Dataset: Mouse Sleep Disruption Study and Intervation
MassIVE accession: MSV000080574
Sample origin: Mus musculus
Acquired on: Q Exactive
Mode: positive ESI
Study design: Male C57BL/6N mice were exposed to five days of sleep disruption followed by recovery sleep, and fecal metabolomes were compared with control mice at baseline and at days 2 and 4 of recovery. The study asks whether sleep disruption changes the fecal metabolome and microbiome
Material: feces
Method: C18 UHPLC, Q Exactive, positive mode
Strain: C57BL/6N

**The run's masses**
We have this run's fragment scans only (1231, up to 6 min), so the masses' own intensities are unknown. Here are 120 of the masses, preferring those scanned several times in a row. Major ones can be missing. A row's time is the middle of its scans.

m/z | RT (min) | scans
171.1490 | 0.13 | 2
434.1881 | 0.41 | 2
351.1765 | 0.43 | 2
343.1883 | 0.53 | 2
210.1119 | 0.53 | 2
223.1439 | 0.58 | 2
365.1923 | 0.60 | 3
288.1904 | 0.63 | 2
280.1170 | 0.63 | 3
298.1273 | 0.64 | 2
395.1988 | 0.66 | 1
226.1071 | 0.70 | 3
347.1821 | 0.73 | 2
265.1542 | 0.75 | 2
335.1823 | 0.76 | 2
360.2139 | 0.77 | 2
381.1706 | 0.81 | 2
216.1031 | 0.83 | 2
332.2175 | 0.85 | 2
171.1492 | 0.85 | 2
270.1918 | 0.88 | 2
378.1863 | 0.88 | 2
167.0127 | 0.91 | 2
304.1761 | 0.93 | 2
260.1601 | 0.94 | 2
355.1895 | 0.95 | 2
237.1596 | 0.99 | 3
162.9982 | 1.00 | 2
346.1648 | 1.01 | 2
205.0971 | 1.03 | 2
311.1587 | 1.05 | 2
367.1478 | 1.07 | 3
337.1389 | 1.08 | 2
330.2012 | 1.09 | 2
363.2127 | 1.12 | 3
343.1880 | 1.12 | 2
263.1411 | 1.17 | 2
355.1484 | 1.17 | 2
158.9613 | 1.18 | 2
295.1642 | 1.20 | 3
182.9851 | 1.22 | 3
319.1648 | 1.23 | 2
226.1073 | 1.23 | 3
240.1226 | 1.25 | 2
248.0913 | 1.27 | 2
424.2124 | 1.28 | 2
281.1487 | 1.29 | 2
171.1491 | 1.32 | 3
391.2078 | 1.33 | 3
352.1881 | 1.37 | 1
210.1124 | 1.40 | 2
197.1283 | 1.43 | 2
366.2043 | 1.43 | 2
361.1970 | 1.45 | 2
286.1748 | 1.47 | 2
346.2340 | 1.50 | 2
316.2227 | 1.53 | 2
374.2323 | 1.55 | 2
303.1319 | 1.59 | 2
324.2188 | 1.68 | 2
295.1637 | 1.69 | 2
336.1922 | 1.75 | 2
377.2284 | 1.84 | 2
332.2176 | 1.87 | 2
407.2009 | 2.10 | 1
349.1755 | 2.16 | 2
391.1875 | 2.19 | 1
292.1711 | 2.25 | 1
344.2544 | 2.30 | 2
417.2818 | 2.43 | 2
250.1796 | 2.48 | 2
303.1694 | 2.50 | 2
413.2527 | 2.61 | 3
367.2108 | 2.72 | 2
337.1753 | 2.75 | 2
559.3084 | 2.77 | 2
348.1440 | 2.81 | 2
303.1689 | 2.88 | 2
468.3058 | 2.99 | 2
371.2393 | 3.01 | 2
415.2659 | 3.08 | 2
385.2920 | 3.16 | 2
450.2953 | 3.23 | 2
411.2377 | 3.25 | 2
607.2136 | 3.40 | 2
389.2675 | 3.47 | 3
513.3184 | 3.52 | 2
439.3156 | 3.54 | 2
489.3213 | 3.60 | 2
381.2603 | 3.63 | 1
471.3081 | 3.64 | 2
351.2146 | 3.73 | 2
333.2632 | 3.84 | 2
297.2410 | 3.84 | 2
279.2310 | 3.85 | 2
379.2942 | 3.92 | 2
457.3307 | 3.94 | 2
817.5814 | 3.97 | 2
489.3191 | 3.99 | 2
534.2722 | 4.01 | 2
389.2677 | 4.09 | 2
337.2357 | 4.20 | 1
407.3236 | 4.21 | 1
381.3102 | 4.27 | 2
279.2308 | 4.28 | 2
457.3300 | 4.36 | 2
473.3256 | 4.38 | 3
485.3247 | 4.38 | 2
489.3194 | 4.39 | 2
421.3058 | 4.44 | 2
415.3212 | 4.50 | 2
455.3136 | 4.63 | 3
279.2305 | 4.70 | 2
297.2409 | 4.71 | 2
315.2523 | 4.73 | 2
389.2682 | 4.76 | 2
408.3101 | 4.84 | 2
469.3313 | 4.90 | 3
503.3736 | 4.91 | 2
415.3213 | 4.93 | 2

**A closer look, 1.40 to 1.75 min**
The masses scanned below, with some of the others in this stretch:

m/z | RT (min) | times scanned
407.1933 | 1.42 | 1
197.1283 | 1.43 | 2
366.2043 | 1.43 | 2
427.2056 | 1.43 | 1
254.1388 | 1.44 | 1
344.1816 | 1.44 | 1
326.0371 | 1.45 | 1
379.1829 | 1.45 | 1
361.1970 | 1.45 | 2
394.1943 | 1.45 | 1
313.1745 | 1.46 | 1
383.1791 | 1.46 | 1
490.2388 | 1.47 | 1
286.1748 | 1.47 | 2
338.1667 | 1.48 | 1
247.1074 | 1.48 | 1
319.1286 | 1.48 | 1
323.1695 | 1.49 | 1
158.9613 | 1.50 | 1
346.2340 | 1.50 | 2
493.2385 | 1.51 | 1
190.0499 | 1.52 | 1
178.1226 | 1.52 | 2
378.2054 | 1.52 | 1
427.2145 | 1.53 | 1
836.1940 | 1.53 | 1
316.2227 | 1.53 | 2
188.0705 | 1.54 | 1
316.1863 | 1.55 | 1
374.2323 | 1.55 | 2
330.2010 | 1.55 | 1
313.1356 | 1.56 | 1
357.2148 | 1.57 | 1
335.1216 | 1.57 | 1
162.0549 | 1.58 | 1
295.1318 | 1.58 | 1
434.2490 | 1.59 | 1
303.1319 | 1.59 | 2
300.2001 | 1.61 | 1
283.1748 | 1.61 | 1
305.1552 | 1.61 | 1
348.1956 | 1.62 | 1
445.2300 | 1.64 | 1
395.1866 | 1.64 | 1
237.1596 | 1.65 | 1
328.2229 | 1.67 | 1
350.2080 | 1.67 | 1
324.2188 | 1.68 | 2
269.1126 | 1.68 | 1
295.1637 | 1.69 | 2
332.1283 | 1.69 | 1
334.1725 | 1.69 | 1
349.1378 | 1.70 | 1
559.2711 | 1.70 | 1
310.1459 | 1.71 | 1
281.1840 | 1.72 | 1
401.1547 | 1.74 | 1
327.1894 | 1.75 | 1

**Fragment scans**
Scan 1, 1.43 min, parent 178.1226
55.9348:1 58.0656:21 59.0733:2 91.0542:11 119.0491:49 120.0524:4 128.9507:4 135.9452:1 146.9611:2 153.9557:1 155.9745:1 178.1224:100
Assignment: [M]+ of C11H16NO, probably trimethyl(phenacyl)azanium, C[N+](C)(C)CC(=O)c1ccccc1. This scan alone may not settle the call.
Peak formulas, by exact mass: 58.0656 C3H8N+ dimethyliminium; 91.0542 C7H7+ (C4H9NO lost); 119.0491 C8H7O+ from *CC(=O)c1ccccc1; 178.1224 C11H16NO+ precursor
Chance of each structure for C11H16NO [M]+: trimethyl(phenacyl)azanium, C[N+](C)(C)CC(=O)c1ccccc1, p=72%; something else, p=28%

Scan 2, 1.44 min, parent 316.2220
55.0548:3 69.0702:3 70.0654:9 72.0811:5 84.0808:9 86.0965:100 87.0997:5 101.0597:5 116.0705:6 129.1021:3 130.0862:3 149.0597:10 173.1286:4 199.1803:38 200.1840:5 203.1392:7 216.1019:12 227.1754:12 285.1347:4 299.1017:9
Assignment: Likely formula C15H29N3O4 ([M+H]+, ion C15H30N3O4+). This scan alone may not settle the call.
Peak formulas, by exact mass: 70.0654 C4H8N+; 72.0811 C4H10N+; 84.0808 C5H10N+; 86.0965 C5H12N+; 101.0597 C5H9O2+; 116.0705 C5H10NO2+; 149.0597 C9H9O2+; 199.1803 C11H23N2O+ (C4H7NO3 lost); 203.1392 C9H19N2O3+ (C6H11NO lost); 227.1754 C12H23N2O2+ (C3H7NO2 lost)

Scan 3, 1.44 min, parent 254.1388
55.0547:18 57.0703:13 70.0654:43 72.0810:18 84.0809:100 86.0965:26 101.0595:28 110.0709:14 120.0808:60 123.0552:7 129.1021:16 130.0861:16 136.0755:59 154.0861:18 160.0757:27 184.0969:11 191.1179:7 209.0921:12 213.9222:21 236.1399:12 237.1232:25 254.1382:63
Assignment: Ion formula probably C13H20NO4+. This ion alone may not settle the call.
Peak formulas, by exact mass: 55.0547 C4H7+ (C9H13NO4 lost); 57.0703 C4H9+ (C9H11NO4 lost); 70.0654 C4H8N+ (C9H12O4 lost); 72.0810 C4H10N+ (C9H10O4 lost); 84.0809 C5H10N+ (C8H10O4 lost); 86.0965 C5H12N+ (C8H8O4 lost); 101.0595 C5H9O2+ (C8H11NO2 lost); 120.0808 C8H10N+ (C5H10O4 lost); 136.0755 C8H10NO+ (C5H10O3 lost); 154.0861 C8H12NO2+ (C5H8O2 lost); 160.0757 C10H10NO+; 184.0969 C9H14NO3+ (C4H6O lost); 254.1382 C13H20NO4+ precursor

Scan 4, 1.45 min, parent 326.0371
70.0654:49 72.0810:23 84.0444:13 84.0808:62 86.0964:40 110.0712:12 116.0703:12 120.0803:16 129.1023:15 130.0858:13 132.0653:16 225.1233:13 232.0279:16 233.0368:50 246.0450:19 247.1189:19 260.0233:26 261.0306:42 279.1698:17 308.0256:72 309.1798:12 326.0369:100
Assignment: Ion formula probably C11H12N5O3S2+.
Peak formulas, by exact mass: 70.0654 C4H8N+; 84.0444 C4H6NO+; 110.0712 C5H8N3+; 120.0803 C8H10N+; 232.0279 C9H6N5OS+ (C2H6O2S lost); 246.0450 C10H8N5OS+ (CH4O2S lost); 260.0233 C10H6N5O2S+; 261.0306 C10H7N5O2S+•; 308.0256 C11H10N5O2S2+ (H2O lost); 326.0369 C11H12N5O3S2+ precursor
Chance of each structure for C11H11N5O3S2 [M+H]+: Urothion, CSc1c(C(O)CO)sc2nc3nc(N)[nH]c(=O)c3nc12, p=39%; something else, p=61%

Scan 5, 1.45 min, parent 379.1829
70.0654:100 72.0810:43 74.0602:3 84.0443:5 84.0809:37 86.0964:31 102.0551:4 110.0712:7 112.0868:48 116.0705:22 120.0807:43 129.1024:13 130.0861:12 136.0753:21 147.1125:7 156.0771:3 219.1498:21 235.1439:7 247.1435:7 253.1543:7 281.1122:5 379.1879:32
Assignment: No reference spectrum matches. No formula scored well. Small ions: 147.1125 C6H15N2O2+, 120.0807 C8H10N+, 116.0705 C5H10NO2+, 86.0964 C5H12N+, 84.0809 C5H10N+, 84.0443 C4H6NO+, 72.0810 C4H10N+, 70.0654 C4H8N+.

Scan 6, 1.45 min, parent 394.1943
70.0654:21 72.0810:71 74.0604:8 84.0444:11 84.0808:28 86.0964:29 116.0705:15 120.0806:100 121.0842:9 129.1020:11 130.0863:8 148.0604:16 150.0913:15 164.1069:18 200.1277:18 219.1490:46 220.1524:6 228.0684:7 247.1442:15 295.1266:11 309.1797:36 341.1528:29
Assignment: [M+H]+ of C19H27N3O6; a weak lead is Val-Phe-Glu, CC(C)C(N)C(=O)NC(Cc1ccccc1)C(=O)NC(CCC(=O)O)C(=O)O or something close to it.
Peak formulas, by exact mass: 70.0654 C4H8N+; 72.0810 C4H10N+; 74.0604 C3H8NO+; 84.0444 C4H6NO+; 84.0808 C5H10N+; 86.0964 C5H12N+; 116.0705 C5H10NO2+; 120.0806 C8H10N+; 129.1020 C6H13N2O+; 148.0604 C5H10NO4+; 150.0913 C9H12NO+; 164.1069 C10H14NO+; 200.1277 C10H18NO3+ (C9H10N2O3 lost); 219.1490 C13H19N2O+ (C6H9NO5 lost); 247.1442 C14H19N2O2+ (C5H9NO4 lost); 295.1266 C14H19N2O5+ (C5H9NO lost); 309.1797 C16H25N2O4+ (C3H3NO2 lost)

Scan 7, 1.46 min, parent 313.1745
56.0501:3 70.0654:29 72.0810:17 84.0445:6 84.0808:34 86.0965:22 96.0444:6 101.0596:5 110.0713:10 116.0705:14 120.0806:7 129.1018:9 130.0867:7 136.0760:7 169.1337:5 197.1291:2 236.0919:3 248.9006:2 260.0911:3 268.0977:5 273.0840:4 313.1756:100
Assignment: Ion formula probably C15H25N2O5+.
Peak formulas, by exact mass: 56.0501 C3H6N+; 70.0654 C4H8N+; 72.0810 C4H10N+; 84.0445 C4H6NO+; 84.0808 C5H10N+; 86.0965 C5H12N+; 96.0444 C5H6NO+; 101.0596 C5H9O2+; 116.0705 C5H10NO2+ (C10H15NO3 lost); 120.0806 C8H10N+ (C7H15NO5 lost); 129.1018 C6H13N2O+ (C9H12O4 lost); 136.0760 C8H10NO+ (C7H15NO4 lost); 169.1337 C9H17N2O+ (C6H8O4 lost); 197.1291 C10H17N2O2+ (C5H8O3 lost); 236.0919 C12H14NO4+; 313.1756 C15H25N2O5+ precursor

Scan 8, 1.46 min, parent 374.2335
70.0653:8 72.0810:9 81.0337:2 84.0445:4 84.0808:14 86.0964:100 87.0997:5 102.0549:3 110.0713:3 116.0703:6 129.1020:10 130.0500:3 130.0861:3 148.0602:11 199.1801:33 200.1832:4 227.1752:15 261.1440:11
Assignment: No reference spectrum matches. No formula scored well. Small ions: 116.0703 C5H10NO2+, 86.0964 C5H12N+, 84.0808 C5H10N+, 72.0810 C4H10N+, 70.0653 C4H8N+.

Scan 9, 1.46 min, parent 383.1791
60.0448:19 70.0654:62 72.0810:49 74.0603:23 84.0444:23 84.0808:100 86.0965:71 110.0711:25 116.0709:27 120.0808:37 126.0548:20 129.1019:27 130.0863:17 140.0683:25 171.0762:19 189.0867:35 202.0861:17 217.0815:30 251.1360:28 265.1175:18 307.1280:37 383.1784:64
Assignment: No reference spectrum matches. No formula scored well. Mass differences fit C5H8O4 to 251.1360. Small ions: 120.0808 C8H10N+, 116.0709 C5H10NO2+, 86.0965 C5H12N+, 84.0808 C5H10N+, 84.0444 C4H6NO+, 74.0603 C3H8NO+, 72.0810 C4H10N+, 70.0654 C4H8N+, 60.0448 C2H6NO+.

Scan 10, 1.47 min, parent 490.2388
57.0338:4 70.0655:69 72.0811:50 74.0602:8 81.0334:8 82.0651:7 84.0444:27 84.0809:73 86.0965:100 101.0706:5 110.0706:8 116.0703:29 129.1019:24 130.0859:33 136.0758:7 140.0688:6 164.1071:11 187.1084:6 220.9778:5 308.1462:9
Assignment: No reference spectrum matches. Tentative formulas, best first: C21H36N3O10+ 0.11. Small ions: 116.0703 C5H10NO2+, 110.0706 C5H8N3+, 101.0706 C4H9N2O+, 86.0965 C5H12N+, 84.0809 C5H10N+, 84.0444 C4H6NO+, 82.0651 C5H8N+, 74.0602 C3H8NO+, 72.0811 C4H10N+, 70.0655 C4H8N+.

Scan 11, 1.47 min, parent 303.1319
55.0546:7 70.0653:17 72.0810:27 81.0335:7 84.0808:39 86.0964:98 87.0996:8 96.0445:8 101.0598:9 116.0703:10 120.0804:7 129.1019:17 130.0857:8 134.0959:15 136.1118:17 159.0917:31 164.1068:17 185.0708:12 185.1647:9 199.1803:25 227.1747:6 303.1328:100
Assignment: Ion formula probably C14H20N2NaO4+. This ion alone may not settle the call.
Peak formulas, by exact mass: 55.0546 C4H7+; 70.0653 C4H8N+; 72.0810 C4H10N+; 81.0335 C5H5O+; 84.0808 C5H10N+; 86.0964 C5H12N+; 96.0445 C5H6NO+; 101.0598 C5H9O2+; 116.0703 C5H10NO2+ (C9H10NNaO2 lost); 120.0804 C8H10N+ (C6H10NNaO4 lost); 129.1019 C6H13N2O+ (C8H7NaO3 lost); 134.0959 C9H12N+ (C5H8NNaO4 lost); 136.1118 C9H14N+ (C5H6NNaO4 lost); 159.0917 C10H11N2+ (C4H9NaO4 lost); 164.1068 C10H14NO+ (C4H6NNaO3 lost); 185.0708 C11H9N2O+; 303.1328 C14H20N2NaO4+ precursor

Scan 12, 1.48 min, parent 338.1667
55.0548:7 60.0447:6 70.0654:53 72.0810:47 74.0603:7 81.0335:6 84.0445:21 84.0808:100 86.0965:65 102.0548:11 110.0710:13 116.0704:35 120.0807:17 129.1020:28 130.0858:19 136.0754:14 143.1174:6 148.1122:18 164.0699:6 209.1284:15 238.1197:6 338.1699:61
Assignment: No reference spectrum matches. No formula scored well. Small ions: 148.1122 C10H14N+, 120.0807 C8H10N+, 116.0704 C5H10NO2+, 102.0548 C4H8NO2+, 86.0965 C5H12N+, 84.0808 C5H10N+, 84.0445 C4H6NO+, 74.0603 C3H8NO+, 72.0810 C4H10N+, 70.0654 C4H8N+, 60.0447 C2H6NO+, 55.0548 C4H7+.

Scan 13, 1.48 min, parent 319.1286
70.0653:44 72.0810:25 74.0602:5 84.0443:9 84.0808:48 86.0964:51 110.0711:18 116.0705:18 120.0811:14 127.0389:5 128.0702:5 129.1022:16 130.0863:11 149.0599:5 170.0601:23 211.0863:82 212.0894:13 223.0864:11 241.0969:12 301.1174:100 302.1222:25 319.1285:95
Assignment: Likely formula C16H18N2O5 ([M+H]+, ion C16H19N2O5+).
Peak formulas, by exact mass: 70.0653 C4H8N+; 72.0810 C4H10N+; 74.0602 C3H8NO+; 84.0443 C4H6NO+; 84.0808 C5H10N+; 86.0964 C5H12N+; 116.0705 C5H10NO2+; 120.0811 C8H10N+ (C8H9NO5 lost); 127.0389 C6H7O3+ (C10H12N2O2 lost); 128.0702 C6H10NO2+ (C10H9NO3 lost); 129.1022 C6H13N2O+ (C10H6O4 lost); 149.0599 C9H9O2+ (C7H10N2O3 lost); 170.0601 C11H8NO+ (C5H11NO4 lost); 211.0863 C13H11N2O+ (C3H8O4 lost); 223.0864 C14H11N2O+; 241.0969 C14H13N2O2+ (C2H6O3 lost); 301.1174 C16H17N2O4+ (H2O lost); 319.1285 C16H19N2O5+ precursor
Chance of each structure for C16H18N2O5 [M+H]+: 1-(9H-pyrido[3,4-b]indol-1-yl)pentane-1,2,3,4,5-pentol, OCC(O)C(O)C(O)C(O)c1nccc2c1[nH]c1ccccc12 (in silico), p=11%; OCc1cc2c([nH]c3ccccc32)c(C(O)C(O)C(O)CO)n1, p=6%; 1-(1H-perimidin-2-yl)pentane-1,2,3,4,5-pentol, OCC(O)C(O)C(O)C(O)C1=Nc2cccc3cccc(c23)N1, p=4%; something else, p=79%

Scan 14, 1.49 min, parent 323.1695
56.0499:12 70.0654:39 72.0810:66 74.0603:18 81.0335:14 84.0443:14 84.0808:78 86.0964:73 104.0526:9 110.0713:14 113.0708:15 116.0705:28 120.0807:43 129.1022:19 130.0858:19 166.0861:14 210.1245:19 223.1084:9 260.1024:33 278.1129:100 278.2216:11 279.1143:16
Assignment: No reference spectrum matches. No formula scored well. Mass differences fit C2H7N to 278.1129. Small ions: 120.0807 C8H10N+, 116.0705 C5H10NO2+, 113.0708 C5H9N2O+, 86.0964 C5H12N+, 84.0808 C5H10N+, 84.0443 C4H6NO+, 74.0603 C3H8NO+, 72.0810 C4H10N+, 70.0654 C4H8N+, 56.0499 C3H6N+.

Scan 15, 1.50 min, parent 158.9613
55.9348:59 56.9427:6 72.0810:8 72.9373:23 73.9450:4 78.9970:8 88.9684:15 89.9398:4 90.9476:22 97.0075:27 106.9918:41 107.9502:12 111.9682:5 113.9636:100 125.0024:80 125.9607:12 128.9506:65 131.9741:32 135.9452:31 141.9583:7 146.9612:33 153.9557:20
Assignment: Reads as salt cluster ion.

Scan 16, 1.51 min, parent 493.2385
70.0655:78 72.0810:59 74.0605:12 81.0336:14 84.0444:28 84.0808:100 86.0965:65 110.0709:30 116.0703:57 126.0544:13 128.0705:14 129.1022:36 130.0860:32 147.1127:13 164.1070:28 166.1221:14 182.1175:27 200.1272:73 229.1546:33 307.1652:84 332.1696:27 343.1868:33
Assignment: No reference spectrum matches. No formula scored well. Small ions: 116.0703 C5H10NO2+, 86.0965 C5H12N+, 84.0808 C5H10N+, 84.0444 C4H6NO+, 74.0605 C3H8NO+, 72.0810 C4H10N+, 70.0655 C4H8N+.

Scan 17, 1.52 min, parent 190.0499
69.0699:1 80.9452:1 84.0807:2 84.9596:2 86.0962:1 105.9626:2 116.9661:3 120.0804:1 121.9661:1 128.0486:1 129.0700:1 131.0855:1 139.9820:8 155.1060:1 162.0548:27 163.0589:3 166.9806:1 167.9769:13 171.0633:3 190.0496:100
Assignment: [M+H]+ of C10H7NO3; best candidate, uncertain: Kynurenic acid, O=C(O)c1cc(=O)c2ccccc2[nH]1.

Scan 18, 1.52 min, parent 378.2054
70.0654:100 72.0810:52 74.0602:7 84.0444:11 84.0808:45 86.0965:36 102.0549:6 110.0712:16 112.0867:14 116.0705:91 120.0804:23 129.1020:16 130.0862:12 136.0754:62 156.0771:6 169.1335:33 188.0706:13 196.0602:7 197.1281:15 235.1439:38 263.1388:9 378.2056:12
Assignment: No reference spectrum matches. Tentative formulas, best first: C16H32N3O5S+ 0.14. Small ions: 120.0804 C8H10N+, 116.0705 C5H10NO2+, 102.0549 C4H8NO2+, 86.0965 C5H12N+, 84.0808 C5H10N+, 84.0444 C4H6NO+, 74.0602 C3H8NO+, 72.0810 C4H10N+, 70.0654 C4H8N+.

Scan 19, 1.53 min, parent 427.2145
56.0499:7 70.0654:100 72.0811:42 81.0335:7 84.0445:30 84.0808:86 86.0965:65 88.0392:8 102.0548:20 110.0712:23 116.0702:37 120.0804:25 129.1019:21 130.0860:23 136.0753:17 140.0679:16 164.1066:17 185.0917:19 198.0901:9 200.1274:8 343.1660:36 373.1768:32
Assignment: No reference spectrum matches. No formula scored well. Small ions: 120.0804 C8H10N+, 116.0702 C5H10NO2+, 102.0548 C4H8NO2+, 88.0392 C3H6NO2+, 86.0965 C5H12N+, 84.0808 C5H10N+, 84.0445 C4H6NO+, 72.0811 C4H10N+, 70.0654 C4H8N+, 56.0499 C3H6N+.

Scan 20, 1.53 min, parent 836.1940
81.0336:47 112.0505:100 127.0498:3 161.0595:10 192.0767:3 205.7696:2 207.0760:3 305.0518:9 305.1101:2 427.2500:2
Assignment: Ion formula probably C29H40N7O18P2+.
Peak formulas, by exact mass: 81.0336 C5H5O+; 112.0505 C4H6N3O+
Chance of each structure for C29H39N7O18P2 [M+H]+: Cc1cn(C2CC(O)C(COP(=O)(O)OC3CC(n4ccc(N)nc4=O)OC3COP(=O)(O)OC3CC(n4cc(C)c(=O)[nH]c4=O)OC3CO)O2)c(=O)[nH]c1=O, p=23%; Cc1cn(C2CC(OP(=O)(O)OCC3OC(n4cc(C)c(=O)[nH]c4=O)CC3OP(=O)(O)OCC3OC(n4ccc(N)nc4=O)CC3O)C(CO)O2)c(=O)[nH]c1=O, p=20%; Cc1cn(C2CC(O)C(COP(=O)(O)OC3CC(n4cc(C)c(=O)[nH]c4=O)OC3COP(=O)(O)OC3CC(n4ccc(N)nc4=O)OC3CO)O2)c(=O)[nH]c1=O (in silico), p=3%; something else, p=54%

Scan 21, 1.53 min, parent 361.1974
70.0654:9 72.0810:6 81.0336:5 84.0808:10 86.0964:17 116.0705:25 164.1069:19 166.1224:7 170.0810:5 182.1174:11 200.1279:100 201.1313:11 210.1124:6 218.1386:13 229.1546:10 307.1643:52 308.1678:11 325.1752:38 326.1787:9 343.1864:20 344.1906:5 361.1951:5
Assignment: Likely formula C16H28N2O7 ([M+H]+, ion C16H29N2O7+). Likely class: Carboxylic acids and derivatives.
Peak formulas, by exact mass: 70.0654 C4H8N+; 72.0810 C4H10N+; 81.0336 C5H5O+; 84.0808 C5H10N+; 86.0964 C5H12N+; 116.0705 C5H10NO2+; 164.1069 C10H14NO+ (C6H15NO6 lost); 166.1224 C10H16NO+ (C6H13NO6 lost); 170.0810 C8H12NO3+ (C8H17NO4 lost); 182.1174 C10H16NO2+ (C6H13NO5 lost); 200.1279 C10H18NO3+ (C6H11NO4 lost); 210.1124 C11H16NO3+ (C5H13NO4 lost); 218.1386 C10H20NO4+ (C6H9NO3 lost); 229.1546 C11H21N2O3+ (C5H8O4 lost); 307.1643 C16H23N2O4+ (3 H2O lost); 325.1752 C16H25N2O5+ (2 H2O lost); 343.1864 C16H27N2O6+ (H2O lost); 361.1951 C16H29N2O7+ precursor

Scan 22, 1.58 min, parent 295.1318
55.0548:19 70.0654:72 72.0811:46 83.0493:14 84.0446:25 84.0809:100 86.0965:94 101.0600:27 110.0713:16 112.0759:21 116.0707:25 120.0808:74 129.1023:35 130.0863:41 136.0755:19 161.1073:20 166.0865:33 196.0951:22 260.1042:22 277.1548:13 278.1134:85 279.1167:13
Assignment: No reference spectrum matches. No formula scored well. Small ions: 161.1073 C10H13N2+, 120.0808 C8H10N+, 116.0707 C5H10NO2+, 101.0600 C5H9O2+, 86.0965 C5H12N+, 84.0809 C5H10N+, 84.0446 C4H6NO+, 72.0811 C4H10N+, 70.0654 C4H8N+, 55.0548 C4H7+.

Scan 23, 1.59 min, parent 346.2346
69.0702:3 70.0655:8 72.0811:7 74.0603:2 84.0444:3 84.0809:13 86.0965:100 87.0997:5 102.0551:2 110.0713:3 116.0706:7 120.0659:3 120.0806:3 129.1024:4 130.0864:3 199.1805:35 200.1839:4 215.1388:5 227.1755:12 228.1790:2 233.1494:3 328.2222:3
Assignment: [M+H]+ of C16H31N3O5; a weak lead is Leu-Leu-Thr, CC(C)CC(N)C(=O)NC(CC(C)C)C(=O)NC(C(=O)O)C(C)O or something close to it. Likely class: Polypeptides.
Peak formulas, by exact mass: 70.0655 C4H8N+; 72.0811 C4H10N+; 84.0809 C5H10N+; 86.0965 C5H12N+; 116.0706 C5H10NO2+; 199.1805 C11H23N2O+ (C5H9NO4 lost); 215.1388 C10H19N2O3+ (C6H13NO2 lost); 227.1755 C12H23N2O2+ (C4H9NO3 lost)

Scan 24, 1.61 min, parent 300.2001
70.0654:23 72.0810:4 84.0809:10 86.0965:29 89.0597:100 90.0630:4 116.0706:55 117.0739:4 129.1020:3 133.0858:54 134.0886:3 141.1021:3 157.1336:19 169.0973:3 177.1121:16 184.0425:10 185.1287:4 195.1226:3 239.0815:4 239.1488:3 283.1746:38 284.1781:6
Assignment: Composition C12H30NO7+; not identified further. Likely class: Organooxygen compounds.
Peak formulas, by exact mass: 89.0597 C4H9O2+; 133.0858 C6H13O3+; 283.1746 C12H27O7+ (NH3 lost)

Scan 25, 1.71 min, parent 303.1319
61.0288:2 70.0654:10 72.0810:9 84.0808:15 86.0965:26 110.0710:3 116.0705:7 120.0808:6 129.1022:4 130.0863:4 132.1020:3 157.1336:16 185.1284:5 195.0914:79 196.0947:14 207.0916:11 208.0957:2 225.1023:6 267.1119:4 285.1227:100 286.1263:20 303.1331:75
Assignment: [M+H]+ of C16H18N2O4; best candidate, uncertain: Aspergillspin B, OCC(O)C(O)CC(O)c1nccc2c1[nH]c1ccccc12.
Peak formulas, by exact mass: 70.0654 C4H8N+; 72.0810 C4H10N+; 84.0808 C5H10N+; 86.0965 C5H12N+; 116.0705 C5H10NO2+ (C11H9NO2 lost); 120.0808 C8H10N+ (C8H9NO4 lost); 129.1022 C6H13N2O+ (C10H6O3 lost); 195.0914 C13H11N2+ (C3H8O4 lost); 207.0916 C14H11N2+; 225.1023 C14H13N2O+ (C2H6O3 lost); 267.1119 C16H15N2O2+ (2 H2O lost); 285.1227 C16H17N2O3+ (H2O lost); 303.1331 C16H19N2O4+ precursor
Chance of each structure for C16H18N2O4 [M+H]+: Aspergillspin B, OCC(O)C(O)CC(O)c1nccc2c1[nH]c1ccccc12, p=50%; something else, p=50%

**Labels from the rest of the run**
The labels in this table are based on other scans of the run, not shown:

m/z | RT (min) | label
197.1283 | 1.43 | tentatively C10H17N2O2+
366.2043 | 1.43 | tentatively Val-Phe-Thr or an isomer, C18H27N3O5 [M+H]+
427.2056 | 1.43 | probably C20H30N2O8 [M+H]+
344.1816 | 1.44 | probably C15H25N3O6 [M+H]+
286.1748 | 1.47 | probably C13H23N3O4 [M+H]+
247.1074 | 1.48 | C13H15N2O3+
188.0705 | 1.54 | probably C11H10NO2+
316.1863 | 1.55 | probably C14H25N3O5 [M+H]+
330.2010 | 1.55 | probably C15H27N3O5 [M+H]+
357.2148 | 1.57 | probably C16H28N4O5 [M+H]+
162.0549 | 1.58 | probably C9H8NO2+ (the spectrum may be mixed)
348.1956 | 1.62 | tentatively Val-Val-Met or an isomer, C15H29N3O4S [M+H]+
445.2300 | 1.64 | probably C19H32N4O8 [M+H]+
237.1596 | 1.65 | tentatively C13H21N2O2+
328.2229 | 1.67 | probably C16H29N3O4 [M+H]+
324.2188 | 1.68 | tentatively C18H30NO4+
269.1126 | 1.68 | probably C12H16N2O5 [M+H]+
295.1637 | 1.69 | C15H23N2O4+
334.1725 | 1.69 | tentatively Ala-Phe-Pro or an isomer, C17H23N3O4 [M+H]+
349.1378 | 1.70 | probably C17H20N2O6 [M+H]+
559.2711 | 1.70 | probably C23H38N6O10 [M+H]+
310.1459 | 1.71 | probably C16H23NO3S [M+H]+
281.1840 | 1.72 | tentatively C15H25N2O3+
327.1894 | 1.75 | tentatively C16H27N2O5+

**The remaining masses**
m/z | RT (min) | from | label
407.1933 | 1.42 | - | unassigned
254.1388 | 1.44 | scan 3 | tentatively C13H20NO4+
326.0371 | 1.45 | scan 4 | tentatively C11H12N5O3S2+
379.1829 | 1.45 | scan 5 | unassigned
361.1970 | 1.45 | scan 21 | probably C16H28N2O7 [M+H]+
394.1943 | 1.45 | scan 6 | tentatively Val-Phe-Glu or an isomer, C19H27N3O6 [M+H]+
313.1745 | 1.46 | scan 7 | tentatively C15H25N2O5+
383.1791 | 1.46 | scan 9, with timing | probably [M+Na]+ of the molecule that gives 361.1970 (C16H28N2O7)
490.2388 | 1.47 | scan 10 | unassigned
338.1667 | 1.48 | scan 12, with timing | probably [M+Na]+ of the molecule that gives 316.1863 (C14H25N3O5)
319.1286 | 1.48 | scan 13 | probably C16H18N2O5 [M+H]+
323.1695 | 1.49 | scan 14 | unassigned
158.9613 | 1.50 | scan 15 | probably a salt cluster ion
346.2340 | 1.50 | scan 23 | tentatively Leu-Leu-Thr or an isomer, C16H31N3O5 [M+H]+
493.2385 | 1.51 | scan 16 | unassigned
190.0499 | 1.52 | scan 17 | tentatively Kynurenic acid, C10H7NO3 [M+H]+
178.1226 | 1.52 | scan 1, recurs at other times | likely trimethyl(phenacyl)azanium, C11H16NO [M]+ (perhaps background, or a peak's tail)
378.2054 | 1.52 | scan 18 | unassigned
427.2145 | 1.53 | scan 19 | unassigned
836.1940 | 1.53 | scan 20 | tentatively C29H40N7O18P2+
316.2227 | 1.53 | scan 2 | probably C15H29N3O4 [M+H]+
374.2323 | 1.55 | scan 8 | unassigned
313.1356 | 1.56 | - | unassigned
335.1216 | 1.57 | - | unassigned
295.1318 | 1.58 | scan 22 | unassigned
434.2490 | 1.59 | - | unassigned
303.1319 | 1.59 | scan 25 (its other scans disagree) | tentatively Aspergillspin B, C16H18N2O4 [M+H]+
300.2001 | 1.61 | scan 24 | C12H30NO7+
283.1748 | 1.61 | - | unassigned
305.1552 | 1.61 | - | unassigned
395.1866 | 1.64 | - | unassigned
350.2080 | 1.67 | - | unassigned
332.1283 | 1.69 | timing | probably [M+Na]+ of the molecule that gives 310.1459 (C16H23NO3S)
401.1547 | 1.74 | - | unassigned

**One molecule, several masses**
- At 1.45 min, 2 masses probably come from one molecule, C16H28N2O7: 361.1970 [M+H]+ and 383.1791 [M+Na]+.
- At 1.55 min, 2 masses probably come from one molecule, C14H25N3O5: 316.1863 [M+H]+ and 338.1667 [M+Na]+.
- At 1.71 min, 2 masses probably come from one molecule, C16H23NO3S: 310.1459 [M+H]+ and 332.1283 [M+Na]+.